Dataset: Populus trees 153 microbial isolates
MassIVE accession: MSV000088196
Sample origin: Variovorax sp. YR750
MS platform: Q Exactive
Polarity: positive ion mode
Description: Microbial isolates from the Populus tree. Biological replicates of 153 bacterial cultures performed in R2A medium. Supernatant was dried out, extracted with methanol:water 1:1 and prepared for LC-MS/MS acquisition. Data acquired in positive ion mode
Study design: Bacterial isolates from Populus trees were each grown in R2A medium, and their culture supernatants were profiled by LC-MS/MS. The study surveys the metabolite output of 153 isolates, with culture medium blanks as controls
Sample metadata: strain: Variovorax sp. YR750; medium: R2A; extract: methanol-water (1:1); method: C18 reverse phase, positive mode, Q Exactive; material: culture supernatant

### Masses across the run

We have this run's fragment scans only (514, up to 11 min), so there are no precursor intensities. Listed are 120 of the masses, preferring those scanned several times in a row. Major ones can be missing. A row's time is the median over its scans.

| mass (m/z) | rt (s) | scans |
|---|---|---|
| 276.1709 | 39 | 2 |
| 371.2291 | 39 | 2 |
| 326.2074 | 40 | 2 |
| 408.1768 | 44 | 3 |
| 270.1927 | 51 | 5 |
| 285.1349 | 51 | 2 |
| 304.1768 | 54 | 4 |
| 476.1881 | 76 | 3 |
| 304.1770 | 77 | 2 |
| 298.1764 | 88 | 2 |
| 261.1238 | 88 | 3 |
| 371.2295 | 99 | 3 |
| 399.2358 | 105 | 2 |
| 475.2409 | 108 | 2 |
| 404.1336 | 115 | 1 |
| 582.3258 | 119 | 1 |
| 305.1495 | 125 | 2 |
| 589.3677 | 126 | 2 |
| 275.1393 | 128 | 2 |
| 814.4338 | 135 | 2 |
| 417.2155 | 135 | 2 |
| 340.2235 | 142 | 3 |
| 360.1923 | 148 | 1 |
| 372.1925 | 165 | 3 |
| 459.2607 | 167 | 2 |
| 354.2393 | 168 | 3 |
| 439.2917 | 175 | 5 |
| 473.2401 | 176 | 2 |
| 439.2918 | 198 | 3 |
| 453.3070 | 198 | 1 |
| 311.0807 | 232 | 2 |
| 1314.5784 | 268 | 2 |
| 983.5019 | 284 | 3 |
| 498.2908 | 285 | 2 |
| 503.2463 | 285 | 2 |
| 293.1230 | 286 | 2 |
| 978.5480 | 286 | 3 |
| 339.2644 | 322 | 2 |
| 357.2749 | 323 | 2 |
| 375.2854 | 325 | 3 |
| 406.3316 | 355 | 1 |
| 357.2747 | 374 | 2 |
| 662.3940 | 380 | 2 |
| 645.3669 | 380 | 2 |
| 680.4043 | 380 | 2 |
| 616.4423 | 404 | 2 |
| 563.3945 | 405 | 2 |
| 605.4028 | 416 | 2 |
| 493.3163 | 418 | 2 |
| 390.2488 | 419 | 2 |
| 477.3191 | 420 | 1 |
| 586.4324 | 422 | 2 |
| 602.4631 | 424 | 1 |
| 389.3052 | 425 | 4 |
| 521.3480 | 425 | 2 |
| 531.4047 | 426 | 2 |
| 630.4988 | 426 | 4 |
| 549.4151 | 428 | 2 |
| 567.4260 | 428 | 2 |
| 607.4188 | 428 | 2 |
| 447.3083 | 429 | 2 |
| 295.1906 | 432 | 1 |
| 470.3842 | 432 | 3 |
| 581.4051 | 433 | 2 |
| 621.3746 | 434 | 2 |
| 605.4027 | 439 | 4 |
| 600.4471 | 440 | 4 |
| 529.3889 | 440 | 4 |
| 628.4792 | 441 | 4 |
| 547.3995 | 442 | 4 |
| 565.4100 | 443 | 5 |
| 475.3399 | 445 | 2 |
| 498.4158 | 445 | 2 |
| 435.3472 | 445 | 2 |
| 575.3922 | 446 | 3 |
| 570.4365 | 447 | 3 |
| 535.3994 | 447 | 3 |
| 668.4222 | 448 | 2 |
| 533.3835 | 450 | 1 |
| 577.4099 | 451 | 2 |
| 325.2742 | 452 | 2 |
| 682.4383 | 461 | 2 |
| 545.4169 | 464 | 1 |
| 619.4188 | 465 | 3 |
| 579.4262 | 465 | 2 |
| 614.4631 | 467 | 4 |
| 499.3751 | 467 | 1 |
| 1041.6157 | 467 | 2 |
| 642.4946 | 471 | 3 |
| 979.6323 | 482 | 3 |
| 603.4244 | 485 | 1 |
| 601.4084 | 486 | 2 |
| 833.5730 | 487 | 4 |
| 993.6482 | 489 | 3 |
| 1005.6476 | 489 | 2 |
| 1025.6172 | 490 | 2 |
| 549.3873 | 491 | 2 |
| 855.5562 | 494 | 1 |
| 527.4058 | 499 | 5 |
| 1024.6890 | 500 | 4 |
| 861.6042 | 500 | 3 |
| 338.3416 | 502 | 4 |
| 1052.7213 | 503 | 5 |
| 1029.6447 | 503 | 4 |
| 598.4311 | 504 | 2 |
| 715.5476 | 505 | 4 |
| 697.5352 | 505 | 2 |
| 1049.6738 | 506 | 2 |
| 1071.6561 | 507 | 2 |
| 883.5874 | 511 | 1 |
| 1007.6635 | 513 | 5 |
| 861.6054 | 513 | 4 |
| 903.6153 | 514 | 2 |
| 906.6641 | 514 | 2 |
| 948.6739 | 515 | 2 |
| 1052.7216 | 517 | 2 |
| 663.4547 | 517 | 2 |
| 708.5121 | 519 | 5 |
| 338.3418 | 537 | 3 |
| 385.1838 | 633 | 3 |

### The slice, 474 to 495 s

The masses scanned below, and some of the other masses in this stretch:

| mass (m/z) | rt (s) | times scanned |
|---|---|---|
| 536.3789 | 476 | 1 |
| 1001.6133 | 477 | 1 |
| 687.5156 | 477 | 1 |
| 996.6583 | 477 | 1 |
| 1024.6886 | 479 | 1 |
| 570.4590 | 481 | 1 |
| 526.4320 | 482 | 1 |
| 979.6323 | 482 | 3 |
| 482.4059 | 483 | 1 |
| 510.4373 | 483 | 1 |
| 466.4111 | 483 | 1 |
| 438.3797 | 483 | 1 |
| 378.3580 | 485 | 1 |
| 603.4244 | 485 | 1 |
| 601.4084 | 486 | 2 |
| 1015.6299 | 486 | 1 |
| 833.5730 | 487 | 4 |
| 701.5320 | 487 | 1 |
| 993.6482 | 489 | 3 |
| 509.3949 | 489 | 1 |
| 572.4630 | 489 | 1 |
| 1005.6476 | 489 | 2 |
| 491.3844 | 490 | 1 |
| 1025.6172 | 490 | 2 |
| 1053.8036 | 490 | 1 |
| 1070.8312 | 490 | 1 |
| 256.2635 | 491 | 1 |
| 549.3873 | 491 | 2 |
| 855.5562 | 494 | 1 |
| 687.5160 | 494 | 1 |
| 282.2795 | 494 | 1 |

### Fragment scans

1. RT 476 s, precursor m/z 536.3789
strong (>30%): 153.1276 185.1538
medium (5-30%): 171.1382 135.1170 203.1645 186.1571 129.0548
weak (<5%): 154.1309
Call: Likely formula C27H50O9 ([M+NH4]+, ion C27H54NO9+).
Annotated peaks: 129.0548 = C6H9O3+; 135.1170 = C10H15+; 153.1276 = C10H17O+; 171.1382 = C10H19O2+; 185.1538 = C11H21O2+; 203.1645 = C11H23O3+

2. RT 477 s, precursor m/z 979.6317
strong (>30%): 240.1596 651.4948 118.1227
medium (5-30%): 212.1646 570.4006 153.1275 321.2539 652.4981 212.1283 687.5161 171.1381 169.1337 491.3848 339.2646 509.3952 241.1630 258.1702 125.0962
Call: Likely formula C49H90N2O17 ([M+H]+, ion C49H91N2O17+).
Annotated peaks: 118.1227 = C6H16NO+; 125.0962 = C8H13O+; 153.1275 = C10H17O+; 169.1337 = C9H17N2O+; 171.1381 = C10H19O2+; 212.1283 = C11H18NO3+; 212.1646 = C12H22NO2+; 240.1596 = C13H22NO3+; 258.1702 = C13H24NO4+; 321.2539 = C19H33N2O2+; 339.2646 = C19H35N2O3+; 491.3848 = C29H51N2O4+; 509.3952 = C29H53N2O5+; 570.4006 = C31H56NO8+; 651.4948 = C37H67N2O7+; 687.5161 = C37H71N2O9+

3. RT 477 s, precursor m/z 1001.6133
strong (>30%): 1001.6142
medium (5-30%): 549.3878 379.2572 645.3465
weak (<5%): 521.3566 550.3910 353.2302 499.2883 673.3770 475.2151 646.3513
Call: Ion formula probably C49H90N2NaO17+.

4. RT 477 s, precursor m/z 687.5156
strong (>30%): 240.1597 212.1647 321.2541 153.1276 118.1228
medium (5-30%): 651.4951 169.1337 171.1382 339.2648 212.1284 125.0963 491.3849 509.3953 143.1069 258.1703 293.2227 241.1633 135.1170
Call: Likely formula C37H70N2O9 ([M+H]+, ion C37H71N2O9+).
Annotated peaks: 118.1228 = C6H16NO+; 125.0963 = C8H13O+; 135.1170 = C10H15+; 143.1069 = C8H15O2+; 153.1276 = C10H17O+; 169.1337 = C9H17N2O+; 171.1382 = C10H19O2+; 212.1284 = C11H18NO3+; 212.1647 = C12H22NO2+; 240.1597 = C13H22NO3+; 258.1703 = C13H24NO4+; 293.2227 = C17H29N2O2+; 321.2541 = C19H33N2O2+; 339.2648 = C19H35N2O3+; 509.3953 = C29H53N2O5+; 651.4951 = C37H67N2O7+ (loss of 2 H2O)

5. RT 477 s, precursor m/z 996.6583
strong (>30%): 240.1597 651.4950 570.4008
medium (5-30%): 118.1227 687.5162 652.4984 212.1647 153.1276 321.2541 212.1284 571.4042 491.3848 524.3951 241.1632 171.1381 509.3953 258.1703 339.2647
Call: Comes out with scan 2, and the two masses fit one molecule, C49H90N2O17, as [M+H]+ there and [M+NH4]+ here. That would make the ion C49H94N3O17+.
Annotated peaks: 118.1227 = C6H16NO+; 153.1276 = C10H17O+; 171.1381 = C10H19O2+; 212.1284 = C11H18NO3+; 212.1647 = C12H22NO2+; 240.1597 = C13H22NO3+; 258.1703 = C13H24NO4+; 321.2541 = C19H33N2O2+; 339.2647 = C19H35N2O3+; 491.3848 = C29H51N2O4+; 509.3953 = C29H53N2O5+; 570.4008 = C31H56NO8+; 651.4950 = C37H67N2O7+; 687.5162 = C37H71N2O9+

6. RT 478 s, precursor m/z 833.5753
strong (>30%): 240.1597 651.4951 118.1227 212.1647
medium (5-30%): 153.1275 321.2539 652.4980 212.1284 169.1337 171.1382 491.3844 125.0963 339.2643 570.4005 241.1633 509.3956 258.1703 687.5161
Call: Likely formula C43H80N2O13 ([M+H]+, ion C43H81N2O13+).
Annotated peaks: 118.1227 = C6H16NO+; 125.0963 = C8H13O+; 153.1275 = C10H17O+; 169.1337 = C9H17N2O+; 171.1382 = C10H19O2+; 212.1284 = C11H18NO3+; 212.1647 = C12H22NO2+; 240.1597 = C13H22NO3+; 258.1703 = C13H24NO4+; 321.2539 = C19H33N2O2+; 339.2643 = C19H35N2O3+; 491.3844 = C29H51N2O4+; 509.3956 = C29H53N2O5+; 570.4005 = C31H56NO8+; 651.4951 = C37H67N2O7+; 687.5161 = C37H71N2O9+

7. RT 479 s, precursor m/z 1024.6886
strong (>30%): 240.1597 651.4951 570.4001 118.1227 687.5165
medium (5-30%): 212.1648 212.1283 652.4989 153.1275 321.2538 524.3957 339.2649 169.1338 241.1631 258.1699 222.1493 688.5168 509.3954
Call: Small ions: 169.1338 C9H17N2O+, 153.1275 C10H17O+, 118.1227 C6H16NO+.

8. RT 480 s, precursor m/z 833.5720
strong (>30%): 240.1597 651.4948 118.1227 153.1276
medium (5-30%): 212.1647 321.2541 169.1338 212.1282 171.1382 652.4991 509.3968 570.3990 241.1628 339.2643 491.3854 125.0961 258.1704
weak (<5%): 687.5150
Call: Likely formula C43H80N2O13 ([M+H]+, ion C43H81N2O13+).
Annotated peaks: 118.1227 = C6H16NO+; 125.0961 = C8H13O+; 153.1276 = C10H17O+; 169.1338 = C9H17N2O+; 171.1382 = C10H19O2+; 212.1282 = C11H18NO3+; 212.1647 = C12H22NO2+; 240.1597 = C13H22NO3+; 258.1704 = C13H24NO4+; 321.2541 = C19H33N2O2+; 339.2643 = C19H35N2O3+; 491.3854 = C29H51N2O4+; 509.3968 = C29H53N2O5+; 570.3990 = C31H56NO8+; 651.4948 = C37H67N2O7+; 687.5150 = C37H71N2O9+

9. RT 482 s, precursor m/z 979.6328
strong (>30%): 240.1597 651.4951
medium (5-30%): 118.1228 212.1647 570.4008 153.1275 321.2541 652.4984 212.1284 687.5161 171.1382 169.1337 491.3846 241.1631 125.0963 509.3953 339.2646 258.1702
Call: Likely formula C49H90N2O17 ([M+H]+, ion C49H91N2O17+).
Annotated peaks: 118.1228 = C6H16NO+; 125.0963 = C8H13O+; 153.1275 = C10H17O+; 169.1337 = C9H17N2O+; 171.1382 = C10H19O2+; 212.1284 = C11H18NO3+; 212.1647 = C12H22NO2+; 240.1597 = C13H22NO3+; 258.1702 = C13H24NO4+; 321.2541 = C19H33N2O2+; 339.2646 = C19H35N2O3+; 491.3846 = C29H51N2O4+; 509.3953 = C29H53N2O5+; 570.4008 = C31H56NO8+; 651.4951 = C37H67N2O7+; 687.5161 = C37H71N2O9+

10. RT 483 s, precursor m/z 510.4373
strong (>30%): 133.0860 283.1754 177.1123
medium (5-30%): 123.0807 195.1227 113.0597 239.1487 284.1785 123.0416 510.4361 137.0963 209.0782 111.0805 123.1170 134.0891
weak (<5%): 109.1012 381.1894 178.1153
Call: Likely formula C27H56O7 ([M+NH4]+, ion C27H60NO7+).
Candidates for C27H56O7 [M+NH4]+, with the chance of each: CCCCCCCCCCCCCCCOCCOCCOCCOCCOCCOCCO: 33%; CCCCCCCCCCCCCC(C)OCCOCCOCCOCCOCCOCCO (in silico): 6%; not listed: 61%
Annotated peaks: 109.1012 = C8H13+; 111.0805 = C7H11O+; 113.0597 = C6H9O2+; 123.0807 = C8H11O+; 123.1170 = C9H15+; 137.0963 = C9H13O+; 195.1227 = C8H19O5+; 239.1487 = C10H23O6+; 283.1754 = C12H27O7+; 510.4361 = precursor

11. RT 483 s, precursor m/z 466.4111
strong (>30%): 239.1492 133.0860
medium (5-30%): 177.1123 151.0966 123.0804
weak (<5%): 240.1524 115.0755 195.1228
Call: Ion formula probably C25H56NO6+.
Candidates for C25H52O6 [M+NH4]+, with the chance of each: CCCCCCCCCCCCCCCOCCOCCOCCOCCOCCO: 22%; CCCCCCCCCCCCCC(C)OCCOCCOCCOCCOCCO (in silico): 3%; not listed: 75%
Annotated peaks: 115.0755 = C6H11O2+; 123.0804 = C8H11O+; 151.0966 = C6H15O4+; 195.1228 = C8H19O5+; 239.1492 = C10H23O6+

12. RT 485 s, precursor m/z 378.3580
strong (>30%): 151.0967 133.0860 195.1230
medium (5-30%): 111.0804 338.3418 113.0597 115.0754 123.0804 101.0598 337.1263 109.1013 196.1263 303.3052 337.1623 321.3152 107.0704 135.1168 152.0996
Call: Tentatively 2-[2-(2-pentadecoxyethoxy)ethoxy]ethanol, CCCCCCCCCCCCCCCOCCOCCOCCO or a related isomer (C21H44O4, [M+NH4]+).
Annotated peaks: 101.0598 = C5H9O2+; 107.0704 = C4H11O3+; 109.1013 = C8H13+; 111.0804 = C7H11O+; 113.0597 = C6H9O2+; 115.0754 = C6H11O2+; 123.0804 = C8H11O+; 135.1168 = C10H15+; 151.0967 = C6H15O4+

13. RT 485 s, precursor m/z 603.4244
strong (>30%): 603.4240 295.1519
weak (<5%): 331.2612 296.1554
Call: Ranked ion formulas (unconfirmed): C34H60NaO7+, score 0.14.

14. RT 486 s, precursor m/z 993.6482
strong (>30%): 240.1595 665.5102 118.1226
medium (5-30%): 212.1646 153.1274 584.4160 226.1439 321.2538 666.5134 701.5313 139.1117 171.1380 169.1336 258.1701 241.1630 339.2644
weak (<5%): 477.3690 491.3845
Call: Ion formula probably C50H93N2O17+.
Annotated peaks: 118.1226 = C6H16NO+; 139.1117 = C9H15O+; 153.1274 = C10H17O+; 169.1336 = C9H17N2O+; 171.1380 = C10H19O2+; 212.1646 = C12H22NO2+; 226.1439 = C12H20NO3+; 240.1595 = C13H22NO3+; 258.1701 = C13H24NO4+; 321.2538 = C19H33N2O2+; 339.2644 = C19H35N2O3+; 477.3690 = C28H49N2O4+; 491.3845 = C29H51N2O4+; 584.4160 = C32H58NO8+; 665.5102 = C38H69N2O7+; 701.5313 = C38H73N2O9+

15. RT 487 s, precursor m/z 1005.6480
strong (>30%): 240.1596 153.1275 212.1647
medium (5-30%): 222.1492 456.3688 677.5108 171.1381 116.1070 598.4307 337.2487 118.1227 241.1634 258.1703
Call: Small ions: 171.1381 C10H19O2+, 153.1275 C10H17O+, 118.1227 C6H16NO+, 116.1070 C6H14NO+.

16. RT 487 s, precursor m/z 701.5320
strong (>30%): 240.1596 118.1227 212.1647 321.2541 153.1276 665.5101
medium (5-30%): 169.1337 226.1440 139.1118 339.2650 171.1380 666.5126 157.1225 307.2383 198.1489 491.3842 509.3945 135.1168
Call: Precursor loses 2 H2O to 665.5101. Small ions: 171.1380 C10H19O2+, 169.1337 C9H17N2O+, 157.1225 C9H17O2+, 153.1276 C10H17O+, 139.1118 C9H15O+, 135.1168 C10H15+, 118.1227 C6H16NO+. Ranked ion formulas (unconfirmed): C39H69N6O5+, score 0.17.

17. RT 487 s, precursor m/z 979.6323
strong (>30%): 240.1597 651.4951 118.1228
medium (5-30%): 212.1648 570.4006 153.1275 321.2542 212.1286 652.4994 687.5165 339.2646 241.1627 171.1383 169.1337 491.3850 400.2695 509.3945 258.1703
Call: Likely formula C49H90N2O17 ([M+H]+, ion C49H91N2O17+).
Annotated peaks: 118.1228 = C6H16NO+; 153.1275 = C10H17O+; 169.1337 = C9H17N2O+; 171.1383 = C10H19O2+; 212.1286 = C11H18NO3+; 212.1648 = C12H22NO2+; 240.1597 = C13H22NO3+; 258.1703 = C13H24NO4+; 321.2542 = C19H33N2O2+; 339.2646 = C19H35N2O3+; 400.2695 = C21H38NO6+; 491.3850 = C29H51N2O4+; 509.3945 = C29H53N2O5+; 570.4006 = C31H56NO8+; 651.4951 = C37H67N2O7+; 687.5165 = C37H71N2O9+

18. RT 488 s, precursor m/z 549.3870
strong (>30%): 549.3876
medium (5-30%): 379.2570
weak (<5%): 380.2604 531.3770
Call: Ion formula probably C29H54N2NaO6+.
Annotated peaks: 379.2570 = C19H36N2NaO4+; 531.3770 = C29H52N2NaO5+ (loss of H2O); 549.3876 = precursor

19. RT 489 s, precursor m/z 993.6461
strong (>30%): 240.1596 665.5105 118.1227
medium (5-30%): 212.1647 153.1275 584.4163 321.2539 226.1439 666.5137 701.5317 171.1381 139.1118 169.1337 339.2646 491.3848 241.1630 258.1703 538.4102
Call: Ion formula probably C50H93N2O17+.
Annotated peaks: 118.1227 = C6H16NO+; 139.1118 = C9H15O+; 153.1275 = C10H17O+; 169.1337 = C9H17N2O+; 171.1381 = C10H19O2+; 212.1647 = C12H22NO2+; 226.1439 = C12H20NO3+; 240.1596 = C13H22NO3+; 258.1703 = C13H24NO4+; 321.2539 = C19H33N2O2+; 339.2646 = C19H35N2O3+; 491.3848 = C29H51N2O4+; 584.4163 = C32H58NO8+; 665.5105 = C38H69N2O7+; 701.5317 = C38H73N2O9+

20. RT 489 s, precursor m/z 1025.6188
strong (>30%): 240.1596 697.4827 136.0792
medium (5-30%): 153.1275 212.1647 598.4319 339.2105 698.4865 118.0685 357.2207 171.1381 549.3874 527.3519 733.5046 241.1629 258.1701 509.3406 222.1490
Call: Small ions: 171.1381 C10H19O2+, 153.1275 C10H17O+.

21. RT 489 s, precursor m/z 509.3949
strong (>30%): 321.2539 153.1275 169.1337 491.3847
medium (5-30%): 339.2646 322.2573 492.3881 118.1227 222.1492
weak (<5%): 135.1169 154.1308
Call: Composition C29H53N2O5+; not identified further.
Annotated peaks: 118.1227 = C6H16NO+; 135.1169 = C10H15+; 153.1275 = C10H17O+; 169.1337 = C9H17N2O+; 222.1492 = C13H20NO2+; 321.2539 = C19H33N2O2+; 339.2646 = C19H35N2O3+; 491.3847 = C29H51N2O4+ (loss of H2O)

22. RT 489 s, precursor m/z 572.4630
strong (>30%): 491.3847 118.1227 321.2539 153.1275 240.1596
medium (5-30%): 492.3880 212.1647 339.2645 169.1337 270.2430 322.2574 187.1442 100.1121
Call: Ion formula probably C31H62N3O6+.
Annotated peaks: 100.1121 = C6H14N+; 118.1227 = C6H16NO+; 153.1275 = C10H17O+; 169.1337 = C9H17N2O+; 187.1442 = C9H19N2O2+; 212.1647 = C12H22NO2+; 240.1596 = C13H22NO3+; 270.2430 = C16H32NO2+; 339.2645 = C19H35N2O3+; 491.3847 = C29H51N2O4+

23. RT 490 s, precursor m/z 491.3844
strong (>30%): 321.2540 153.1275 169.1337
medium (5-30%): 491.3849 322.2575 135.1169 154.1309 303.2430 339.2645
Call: Composition C29H51N2O4+; not identified further. This ion alone may not settle the call.
Annotated peaks: 135.1169 = C10H15+; 153.1275 = C10H17O+; 169.1337 = C9H17N2O+; 303.2430 = C19H31N2O+; 321.2540 = C19H33N2O2+; 339.2645 = C19H35N2O3+; 491.3849 = precursor

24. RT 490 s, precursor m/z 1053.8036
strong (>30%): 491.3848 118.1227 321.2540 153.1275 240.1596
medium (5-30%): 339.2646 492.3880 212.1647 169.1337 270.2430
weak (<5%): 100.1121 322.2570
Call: Composition C58H109N4O12+; not identified further. Likely class: Carboxylic acids and derivatives.
Annotated peaks: 100.1121 = C6H14N+; 118.1227 = C6H16NO+; 153.1275 = C10H17O+; 169.1337 = C9H17N2O+; 212.1647 = C12H22NO2+; 240.1596 = C13H22NO3+; 270.2430 = C16H32NO2+; 321.2540 = C19H33N2O2+; 339.2646 = C19H35N2O3+; 491.3848 = C29H51N2O4+

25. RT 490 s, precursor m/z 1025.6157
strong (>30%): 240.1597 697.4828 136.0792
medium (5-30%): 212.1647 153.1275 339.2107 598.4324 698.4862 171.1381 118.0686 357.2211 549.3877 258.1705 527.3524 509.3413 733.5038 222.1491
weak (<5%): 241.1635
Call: Small ions: 171.1381 C10H19O2+, 153.1275 C10H17O+.

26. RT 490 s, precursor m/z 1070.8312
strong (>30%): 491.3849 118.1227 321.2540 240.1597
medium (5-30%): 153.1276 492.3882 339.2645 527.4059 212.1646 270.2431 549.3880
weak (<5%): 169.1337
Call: Ion formula probably C58H112N5O12+. This ion alone may not settle the call.
Annotated peaks: 118.1227 = C6H16NO+; 153.1276 = C10H17O+; 169.1337 = C9H17N2O+; 212.1646 = C12H22NO2+; 240.1597 = C13H22NO3+; 270.2431 = C16H32NO2+; 321.2540 = C19H33N2O2+; 339.2645 = C19H35N2O3+; 491.3849 = C29H51N2O4+

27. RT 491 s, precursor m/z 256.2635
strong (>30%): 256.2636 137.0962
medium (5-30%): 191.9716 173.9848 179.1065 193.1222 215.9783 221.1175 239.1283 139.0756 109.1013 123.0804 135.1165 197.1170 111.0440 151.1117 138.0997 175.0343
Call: Ion formula probably C16H34NO+. Possibly formed in the source.

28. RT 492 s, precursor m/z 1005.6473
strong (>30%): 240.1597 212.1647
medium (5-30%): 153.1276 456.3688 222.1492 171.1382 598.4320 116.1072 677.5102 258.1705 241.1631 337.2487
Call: Small ions: 171.1382 C10H19O2+, 153.1276 C10H17O+, 116.1072 C6H14NO+.

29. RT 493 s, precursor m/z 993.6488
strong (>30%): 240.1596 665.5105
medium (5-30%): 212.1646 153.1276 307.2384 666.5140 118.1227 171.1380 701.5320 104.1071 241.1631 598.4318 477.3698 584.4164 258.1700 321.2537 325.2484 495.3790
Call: Ion formula probably C50H93N2O17+.
Annotated peaks: 104.1071 = C5H14NO+; 118.1227 = C6H16NO+; 153.1276 = C10H17O+; 171.1380 = C10H19O2+; 212.1646 = C12H22NO2+; 240.1596 = C13H22NO3+; 258.1700 = C13H24NO4+; 307.2384 = C18H31N2O2+; 321.2537 = C19H33N2O2+; 325.2484 = C18H33N2O3+; 477.3698 = C28H49N2O4+; 495.3790 = C28H51N2O5+; 584.4164 = C32H58NO8+; 598.4318 = C33H60NO8+; 665.5105 = C38H69N2O7+; 701.5320 = C38H73N2O9+

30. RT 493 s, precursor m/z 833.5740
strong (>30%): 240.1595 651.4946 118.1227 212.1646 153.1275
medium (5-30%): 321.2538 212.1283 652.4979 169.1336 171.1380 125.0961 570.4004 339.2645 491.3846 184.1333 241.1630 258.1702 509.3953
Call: Likely formula C43H80N2O13 ([M+H]+, ion C43H81N2O13+).
Annotated peaks: 118.1227 = C6H16NO+; 125.0961 = C8H13O+; 153.1275 = C10H17O+; 169.1336 = C9H17N2O+; 171.1380 = C10H19O2+; 184.1333 = C10H18NO2+; 212.1283 = C11H18NO3+; 212.1646 = C12H22NO2+; 240.1595 = C13H22NO3+; 258.1702 = C13H24NO4+; 321.2538 = C19H33N2O2+; 339.2645 = C19H35N2O3+; 491.3846 = C29H51N2O4+; 509.3953 = C29H53N2O5+; 570.4004 = C31H56NO8+; 651.4946 = C37H67N2O7+

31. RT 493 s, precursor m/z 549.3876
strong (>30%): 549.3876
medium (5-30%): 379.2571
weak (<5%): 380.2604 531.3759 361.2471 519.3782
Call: Ion formula probably C29H54N2NaO6+. Likely class: Carboxylic acids and derivatives.
Annotated peaks: 361.2471 = C19H34N2NaO3+; 379.2571 = C19H36N2NaO4+; 519.3782 = C28H52N2NaO5+ (loss of CH2O); 531.3759 = C29H52N2NaO5+ (loss of H2O); 549.3876 = precursor

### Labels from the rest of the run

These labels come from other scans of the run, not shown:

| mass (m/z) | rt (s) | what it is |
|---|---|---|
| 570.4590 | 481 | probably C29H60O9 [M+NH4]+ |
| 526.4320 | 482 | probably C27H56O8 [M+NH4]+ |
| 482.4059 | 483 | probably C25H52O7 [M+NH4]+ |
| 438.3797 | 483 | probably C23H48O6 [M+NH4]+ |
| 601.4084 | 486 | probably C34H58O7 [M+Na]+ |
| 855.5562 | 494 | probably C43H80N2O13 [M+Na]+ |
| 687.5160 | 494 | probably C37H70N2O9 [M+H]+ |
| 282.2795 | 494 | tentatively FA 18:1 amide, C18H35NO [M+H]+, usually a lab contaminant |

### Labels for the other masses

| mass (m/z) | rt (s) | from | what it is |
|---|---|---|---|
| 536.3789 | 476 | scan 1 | probably C27H50O9 [M+NH4]+ |
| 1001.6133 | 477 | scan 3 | tentatively C49H90N2NaO17+ |
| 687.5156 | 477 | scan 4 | probably C37H70N2O9 [M+H]+ |
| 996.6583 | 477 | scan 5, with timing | probably [M+NH4]+ of the molecule that gives 979.6323 (C49H90N2O17) |
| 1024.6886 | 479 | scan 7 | unlabelled |
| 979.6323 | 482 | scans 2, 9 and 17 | probably C49H90N2O17 [M+H]+ |
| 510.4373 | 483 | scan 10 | probably C27H56O7 [M+NH4]+ |
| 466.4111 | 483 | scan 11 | tentatively C25H56NO6+ |
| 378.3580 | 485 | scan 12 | tentatively 2-[2-(2-pentadecoxyethoxy)ethoxy]ethanol or an isomer, C21H44O4 [M+NH4]+, usually a lab contaminant |
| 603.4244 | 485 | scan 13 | unlabelled |
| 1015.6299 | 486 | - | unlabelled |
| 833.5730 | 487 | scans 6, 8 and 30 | probably C43H80N2O13 [M+H]+ |
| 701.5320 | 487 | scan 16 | unlabelled |
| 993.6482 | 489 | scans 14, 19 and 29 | tentatively C50H93N2O17+ |
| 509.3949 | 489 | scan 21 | C29H53N2O5+ |
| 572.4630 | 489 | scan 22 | tentatively C31H62N3O6+ |
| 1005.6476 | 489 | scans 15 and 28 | unlabelled |
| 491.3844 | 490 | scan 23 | probably C29H51N2O4+ |
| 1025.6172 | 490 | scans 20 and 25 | unlabelled |
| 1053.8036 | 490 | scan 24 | C58H109N4O12+ |
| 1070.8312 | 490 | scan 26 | tentatively C58H112N5O12+ |
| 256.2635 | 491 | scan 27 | tentatively C16H34NO+ |
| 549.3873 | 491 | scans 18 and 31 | tentatively C29H54N2NaO6+ |

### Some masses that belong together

- At 482 s, 2 masses probably come from one molecule, C49H90N2O17: 979.6323 [M+H]+ and 996.6583 [M+NH4]+.